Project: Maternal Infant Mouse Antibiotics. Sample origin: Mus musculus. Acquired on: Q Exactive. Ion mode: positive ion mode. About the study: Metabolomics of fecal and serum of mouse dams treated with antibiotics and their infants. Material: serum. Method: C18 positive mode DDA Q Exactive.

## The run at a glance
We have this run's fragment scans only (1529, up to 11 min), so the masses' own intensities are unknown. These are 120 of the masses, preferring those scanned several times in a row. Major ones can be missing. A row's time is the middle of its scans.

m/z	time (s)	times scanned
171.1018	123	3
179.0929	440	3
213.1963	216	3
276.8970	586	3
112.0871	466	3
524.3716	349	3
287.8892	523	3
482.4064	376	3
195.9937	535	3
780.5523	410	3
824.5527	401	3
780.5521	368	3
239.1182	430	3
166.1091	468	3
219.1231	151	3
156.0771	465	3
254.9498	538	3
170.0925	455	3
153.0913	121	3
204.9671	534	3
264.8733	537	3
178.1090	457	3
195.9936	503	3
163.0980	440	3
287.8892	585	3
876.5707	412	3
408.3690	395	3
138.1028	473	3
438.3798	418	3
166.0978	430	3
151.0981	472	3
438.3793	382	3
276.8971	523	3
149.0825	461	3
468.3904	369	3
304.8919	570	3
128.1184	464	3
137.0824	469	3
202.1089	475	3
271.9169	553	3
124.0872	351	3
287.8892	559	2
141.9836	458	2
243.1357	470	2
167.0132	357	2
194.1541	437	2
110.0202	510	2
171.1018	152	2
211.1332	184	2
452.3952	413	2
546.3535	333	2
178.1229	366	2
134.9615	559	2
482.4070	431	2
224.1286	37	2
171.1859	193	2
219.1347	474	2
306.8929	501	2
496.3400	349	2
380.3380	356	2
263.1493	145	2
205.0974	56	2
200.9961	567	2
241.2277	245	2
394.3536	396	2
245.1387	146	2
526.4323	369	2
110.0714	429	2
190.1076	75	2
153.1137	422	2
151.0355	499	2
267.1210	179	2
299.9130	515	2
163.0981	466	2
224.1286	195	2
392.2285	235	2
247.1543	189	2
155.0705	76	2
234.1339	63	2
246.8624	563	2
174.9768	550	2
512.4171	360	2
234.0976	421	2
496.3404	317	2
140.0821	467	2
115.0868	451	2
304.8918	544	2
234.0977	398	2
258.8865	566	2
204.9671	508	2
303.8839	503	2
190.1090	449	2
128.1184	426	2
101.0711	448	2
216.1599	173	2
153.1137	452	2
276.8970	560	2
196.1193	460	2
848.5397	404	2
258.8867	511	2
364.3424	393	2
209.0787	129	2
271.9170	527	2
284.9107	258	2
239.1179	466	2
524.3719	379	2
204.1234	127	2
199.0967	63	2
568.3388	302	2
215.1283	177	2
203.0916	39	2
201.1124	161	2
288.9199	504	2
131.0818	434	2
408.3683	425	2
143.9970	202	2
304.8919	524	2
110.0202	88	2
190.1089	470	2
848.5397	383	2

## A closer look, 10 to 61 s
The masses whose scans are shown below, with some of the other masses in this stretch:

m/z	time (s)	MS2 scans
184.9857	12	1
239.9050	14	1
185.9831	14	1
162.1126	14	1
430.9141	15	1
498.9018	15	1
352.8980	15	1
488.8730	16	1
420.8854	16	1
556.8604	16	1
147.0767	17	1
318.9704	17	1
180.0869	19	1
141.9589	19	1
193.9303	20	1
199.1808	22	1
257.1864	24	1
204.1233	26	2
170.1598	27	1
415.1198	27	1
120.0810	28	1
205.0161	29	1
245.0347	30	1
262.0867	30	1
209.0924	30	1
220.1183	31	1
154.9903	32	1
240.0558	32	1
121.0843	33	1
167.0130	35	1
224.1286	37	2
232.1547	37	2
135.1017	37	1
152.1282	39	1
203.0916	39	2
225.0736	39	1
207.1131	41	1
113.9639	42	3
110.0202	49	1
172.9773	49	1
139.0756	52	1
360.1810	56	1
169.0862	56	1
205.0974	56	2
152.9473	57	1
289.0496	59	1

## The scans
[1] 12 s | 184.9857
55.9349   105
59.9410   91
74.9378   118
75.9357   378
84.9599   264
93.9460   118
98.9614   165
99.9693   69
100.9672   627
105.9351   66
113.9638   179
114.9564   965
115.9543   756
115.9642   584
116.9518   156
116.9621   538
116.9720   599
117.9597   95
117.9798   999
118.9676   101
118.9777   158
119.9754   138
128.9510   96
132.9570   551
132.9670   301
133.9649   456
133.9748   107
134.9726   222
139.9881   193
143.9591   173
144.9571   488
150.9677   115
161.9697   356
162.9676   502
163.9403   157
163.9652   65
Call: Reads as inorganic or metal-containing ion.

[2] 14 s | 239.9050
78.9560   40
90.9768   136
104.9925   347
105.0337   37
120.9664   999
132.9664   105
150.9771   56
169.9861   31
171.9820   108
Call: Reads as inorganic or metal-containing ion.

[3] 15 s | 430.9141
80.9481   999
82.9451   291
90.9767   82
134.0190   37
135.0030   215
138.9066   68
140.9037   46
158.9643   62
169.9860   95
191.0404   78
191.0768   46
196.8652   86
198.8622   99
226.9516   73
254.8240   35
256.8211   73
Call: Reads as salt cluster ion.

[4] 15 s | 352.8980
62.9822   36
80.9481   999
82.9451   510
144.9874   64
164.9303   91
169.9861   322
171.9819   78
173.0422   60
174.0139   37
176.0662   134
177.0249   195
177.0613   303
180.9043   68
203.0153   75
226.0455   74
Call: Reads as inorganic or metal-containing ion. A better scan would help confirm this.

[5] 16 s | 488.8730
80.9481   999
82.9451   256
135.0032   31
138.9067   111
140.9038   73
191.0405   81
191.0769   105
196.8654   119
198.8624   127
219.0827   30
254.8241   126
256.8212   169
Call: Reads as inorganic or metal-containing ion.

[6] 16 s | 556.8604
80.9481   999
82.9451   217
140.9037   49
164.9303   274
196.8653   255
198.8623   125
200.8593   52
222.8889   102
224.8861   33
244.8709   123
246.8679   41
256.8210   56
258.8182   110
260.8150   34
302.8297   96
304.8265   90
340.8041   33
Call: Reads as inorganic or metal-containing ion.

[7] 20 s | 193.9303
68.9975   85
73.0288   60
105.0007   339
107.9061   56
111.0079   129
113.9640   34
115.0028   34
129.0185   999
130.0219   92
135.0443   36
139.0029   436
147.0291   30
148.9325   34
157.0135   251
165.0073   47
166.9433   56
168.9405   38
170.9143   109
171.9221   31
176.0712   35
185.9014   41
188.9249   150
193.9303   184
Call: No formula scored well. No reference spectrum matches.

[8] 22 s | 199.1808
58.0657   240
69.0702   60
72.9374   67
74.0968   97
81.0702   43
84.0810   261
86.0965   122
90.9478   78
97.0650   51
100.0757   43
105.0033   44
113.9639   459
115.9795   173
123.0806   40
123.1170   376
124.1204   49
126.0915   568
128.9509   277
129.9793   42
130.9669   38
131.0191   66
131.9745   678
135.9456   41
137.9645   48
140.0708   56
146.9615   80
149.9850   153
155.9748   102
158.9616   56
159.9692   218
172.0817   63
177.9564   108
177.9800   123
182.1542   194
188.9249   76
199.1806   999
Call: Ion formula C11H23N2O+; adduct and structure open.

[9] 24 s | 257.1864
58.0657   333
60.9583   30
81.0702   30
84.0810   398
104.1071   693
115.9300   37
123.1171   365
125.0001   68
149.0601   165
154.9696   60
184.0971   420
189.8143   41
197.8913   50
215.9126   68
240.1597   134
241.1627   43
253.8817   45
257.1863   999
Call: [M+H]+ of C13H24N2O3; best candidate, uncertain: CC1(C)CC(NC(=O)CCC(=O)O)CC(C)(C)N1.
Candidates for C13H24N2O3 [M+H]+, with the chance of each:
- CC1(C)CC(NC(=O)CCC(=O)O)CC(C)(C)N1 0.66
- not listed 0.34
Peaks:
- 58.0657 C3H8N+
- 81.0702 C6H9+
- 84.0810 C5H10N+
- 104.1071 C5H14NO+
- 123.1171 C9H15+
- 184.0971 C9H14NO3+ (C4H11N lost)
- 240.1597 C13H22NO3+ (NH3 lost)
- 257.1863 C13H25N2O3+ (precursor)

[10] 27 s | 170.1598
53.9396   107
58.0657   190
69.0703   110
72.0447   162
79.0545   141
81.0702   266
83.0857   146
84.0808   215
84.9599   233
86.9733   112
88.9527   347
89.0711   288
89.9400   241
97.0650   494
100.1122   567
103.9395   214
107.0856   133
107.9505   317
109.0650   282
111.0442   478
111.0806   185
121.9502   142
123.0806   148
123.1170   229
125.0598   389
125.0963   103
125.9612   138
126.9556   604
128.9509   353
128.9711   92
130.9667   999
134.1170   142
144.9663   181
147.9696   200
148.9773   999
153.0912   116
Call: No formula scored well. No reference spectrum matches.

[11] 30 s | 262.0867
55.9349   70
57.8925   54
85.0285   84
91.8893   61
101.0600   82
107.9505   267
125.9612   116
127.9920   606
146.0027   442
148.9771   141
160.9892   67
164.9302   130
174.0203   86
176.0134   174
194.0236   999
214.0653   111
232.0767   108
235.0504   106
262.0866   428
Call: Reads as iron adduct ion (FeC10H22O4+).

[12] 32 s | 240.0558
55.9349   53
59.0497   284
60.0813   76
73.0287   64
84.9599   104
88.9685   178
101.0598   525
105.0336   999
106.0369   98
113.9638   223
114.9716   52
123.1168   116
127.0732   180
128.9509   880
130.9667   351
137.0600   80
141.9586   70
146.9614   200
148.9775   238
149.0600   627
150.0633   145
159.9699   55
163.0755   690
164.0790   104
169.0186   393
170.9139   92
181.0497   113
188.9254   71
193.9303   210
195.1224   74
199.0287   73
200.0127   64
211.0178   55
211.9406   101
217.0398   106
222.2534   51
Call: Reads as iron adduct ion (FeC9H16N2O2+).

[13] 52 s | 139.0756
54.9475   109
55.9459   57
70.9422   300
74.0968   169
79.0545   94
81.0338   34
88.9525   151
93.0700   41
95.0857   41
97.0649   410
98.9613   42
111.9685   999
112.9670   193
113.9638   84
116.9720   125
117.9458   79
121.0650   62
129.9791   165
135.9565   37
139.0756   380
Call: Ion formula probably C8H11O2+. Some main peaks are unassigned, so the spectrum may be mixed.

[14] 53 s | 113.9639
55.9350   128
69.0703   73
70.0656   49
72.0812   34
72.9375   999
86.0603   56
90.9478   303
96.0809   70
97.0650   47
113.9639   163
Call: Reads as iron adduct ion (FeC2H4NO+).

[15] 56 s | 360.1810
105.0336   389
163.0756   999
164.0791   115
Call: [M+NH4]+ of C20H22O5; best candidate, uncertain: Di(propylene glycol) dibenzoate, CC(COCC(C)OC(=O)c1ccccc1)OC(=O)c1ccccc1. Likely class: Benzene and substituted derivatives.
Candidates for C20H22O5 [M+NH4]+, with the chance of each:
- Di(propylene glycol) dibenzoate, CC(COCC(C)OC(=O)c1ccccc1)OC(=O)c1ccccc1 0.63
- 2-(2-benzoyloxypropoxy)propyl benzoate, CC(COC(=O)c1ccccc1)OCC(C)OC(=O)c1ccccc1 0.14
- 2-(1-benzoyloxypropan-2-yloxy)propyl benzoate, CC(COC(=O)c1ccccc1)OC(C)COC(=O)c1ccccc1 0.06
- 3-(3-benzoyloxypropoxy)propyl benzoate, O=C(OCCCOCCCOC(=O)c1ccccc1)c1ccccc1 0.04
- not listed 0.13
Peaks:
- 105.0336 C7H5O+
- 163.0756 C10H11O2+

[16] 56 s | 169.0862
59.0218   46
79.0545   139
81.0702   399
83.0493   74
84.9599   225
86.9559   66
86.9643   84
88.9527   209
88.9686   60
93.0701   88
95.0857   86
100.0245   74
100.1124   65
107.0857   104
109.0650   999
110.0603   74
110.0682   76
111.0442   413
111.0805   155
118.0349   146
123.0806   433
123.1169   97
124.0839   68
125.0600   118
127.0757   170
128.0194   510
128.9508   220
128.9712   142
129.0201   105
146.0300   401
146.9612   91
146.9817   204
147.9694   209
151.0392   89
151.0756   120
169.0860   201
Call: Likely formula C9H12O3 ([M+H]+, ion C9H13O3+).
Candidates for C9H12O3 [M+H]+, with the chance of each:
- 3,5-dimethyl-5-(2-oxopropyl)furan-2-one, CC(=O)CC1(C)C=C(C)C(=O)O1 0.19
- 3-methyl-2-(3-oxobutyl)-2H-furan-5-one, CC(=O)CCC1OC(=O)C=C1C 0.08
- CC(=O)CCC1=C(C)COC1=O (in silico) 0.07
- CC(=O)CC1OC(=O)C(C)=C1C (in silico) 0.03
- not listed 0.63
Peaks:
- 79.0545 C6H7+ (C3H6O3 lost)
- 81.0702 C6H9+ (C3H4O3 lost)
- 83.0493 C5H7O+ (C4H6O2 lost)
- 93.0701 C7H9+ (C2H4O3 lost)
- 95.0857 C7H11+ (C2H2O3 lost)
- 107.0857 C8H11+ (CH2O3 lost)
- 109.0650 C7H9O+ (C2H4O2 lost)
- 111.0442 C6H7O2+ (C3H6O lost)
- 111.0805 C7H11O+ (C2H2O2 lost)
- 123.0806 C8H11O+ (CH2O2 lost)
- 125.0600 C7H9O2+ (C2H4O lost)
- 127.0757 C7H11O2+ (C2H2O lost)
- 151.0756 C9H11O2+ (H2O lost)
- 169.0860 C9H13O3+ (precursor)

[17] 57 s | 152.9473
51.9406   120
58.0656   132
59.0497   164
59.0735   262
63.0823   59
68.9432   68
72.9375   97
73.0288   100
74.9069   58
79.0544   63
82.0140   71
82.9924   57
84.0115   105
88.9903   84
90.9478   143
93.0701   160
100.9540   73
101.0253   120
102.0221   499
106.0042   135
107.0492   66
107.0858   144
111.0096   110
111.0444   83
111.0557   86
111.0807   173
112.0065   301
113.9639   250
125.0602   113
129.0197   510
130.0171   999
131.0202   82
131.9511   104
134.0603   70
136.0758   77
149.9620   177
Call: No formula scored well. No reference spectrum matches.

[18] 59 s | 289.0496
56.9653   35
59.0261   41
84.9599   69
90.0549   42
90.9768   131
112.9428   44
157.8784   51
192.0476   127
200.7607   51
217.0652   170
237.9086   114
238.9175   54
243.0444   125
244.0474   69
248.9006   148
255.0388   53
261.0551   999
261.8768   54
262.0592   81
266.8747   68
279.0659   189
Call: Likely formula C10H9NO6S ([M+NH4]+, ion C10H13N2O6S+). A better scan would help confirm this.
Candidates for C10H9NO6S [M+NH4]+, with the chance of each:
- O=C(O)Cc1c[nH]c2ccc(OS(=O)(=O)O)cc12 0.43
- not listed 0.57
Peaks:
- 90.0549 C3H8NO2+
- 217.0652 C8H13N2O3S+ (C2O3 lost)
- 243.0444 C9H11N2O4S+ (CH2O2 lost)
- 261.0551 C9H13N2O5S+ (CO lost)

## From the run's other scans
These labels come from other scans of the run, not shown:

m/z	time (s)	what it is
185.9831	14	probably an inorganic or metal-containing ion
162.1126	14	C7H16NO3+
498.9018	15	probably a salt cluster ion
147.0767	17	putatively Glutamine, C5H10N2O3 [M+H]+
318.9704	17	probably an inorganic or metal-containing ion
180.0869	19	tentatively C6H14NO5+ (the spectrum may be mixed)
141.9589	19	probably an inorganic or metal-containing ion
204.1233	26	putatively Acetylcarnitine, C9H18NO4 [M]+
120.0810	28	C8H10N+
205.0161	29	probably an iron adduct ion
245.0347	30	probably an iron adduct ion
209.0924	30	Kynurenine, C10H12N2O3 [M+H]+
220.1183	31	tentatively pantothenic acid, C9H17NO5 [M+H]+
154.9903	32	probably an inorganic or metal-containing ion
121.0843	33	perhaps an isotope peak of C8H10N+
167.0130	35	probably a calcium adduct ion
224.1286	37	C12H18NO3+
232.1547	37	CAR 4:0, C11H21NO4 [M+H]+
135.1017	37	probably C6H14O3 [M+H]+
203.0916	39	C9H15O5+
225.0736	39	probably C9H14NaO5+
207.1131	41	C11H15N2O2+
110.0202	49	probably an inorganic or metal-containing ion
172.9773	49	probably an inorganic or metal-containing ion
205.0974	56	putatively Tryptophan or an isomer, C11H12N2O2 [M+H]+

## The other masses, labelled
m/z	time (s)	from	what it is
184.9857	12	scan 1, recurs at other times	probably an inorganic or metal-containing ion (perhaps background, or a peak's tail)
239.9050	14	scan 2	probably an inorganic or metal-containing ion
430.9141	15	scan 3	probably a salt cluster ion
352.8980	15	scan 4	probably an inorganic or metal-containing ion
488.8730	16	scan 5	probably an inorganic or metal-containing ion
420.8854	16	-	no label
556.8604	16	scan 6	probably an inorganic or metal-containing ion
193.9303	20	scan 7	no label
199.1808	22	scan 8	probably C11H23N2O+
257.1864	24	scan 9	tentatively CC1(C)CC(NC(=O)CCC(=O)O)CC(C)(C)N1, C13H24N2O3 [M+H]+, usually a lab contaminant
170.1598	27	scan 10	no label
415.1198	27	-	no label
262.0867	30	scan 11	probably an iron adduct ion
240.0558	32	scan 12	probably an iron adduct ion
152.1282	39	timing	probably [M+NH4]+ of the molecule that gives 135.1017 (C6H14O3)
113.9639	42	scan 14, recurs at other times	probably an iron adduct ion (perhaps background, or a peak's tail)
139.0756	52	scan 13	tentatively C8H11O2+ (the spectrum may be mixed)
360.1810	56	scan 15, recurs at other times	tentatively Di(propylene glycol) dibenzoate, C20H22O5 [M+NH4]+, usually a lab contaminant (perhaps background, or a peak's tail)
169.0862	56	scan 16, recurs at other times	probably C9H12O3 [M+H]+ (perhaps background, or a peak's tail)
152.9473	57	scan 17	no label
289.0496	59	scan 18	probably C10H9NO6S [M+NH4]+

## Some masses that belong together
- At 37 s, 2 masses probably come from one molecule, C6H14O3: 135.1017 [M+H]+ and 152.1282 [M+NH4]+.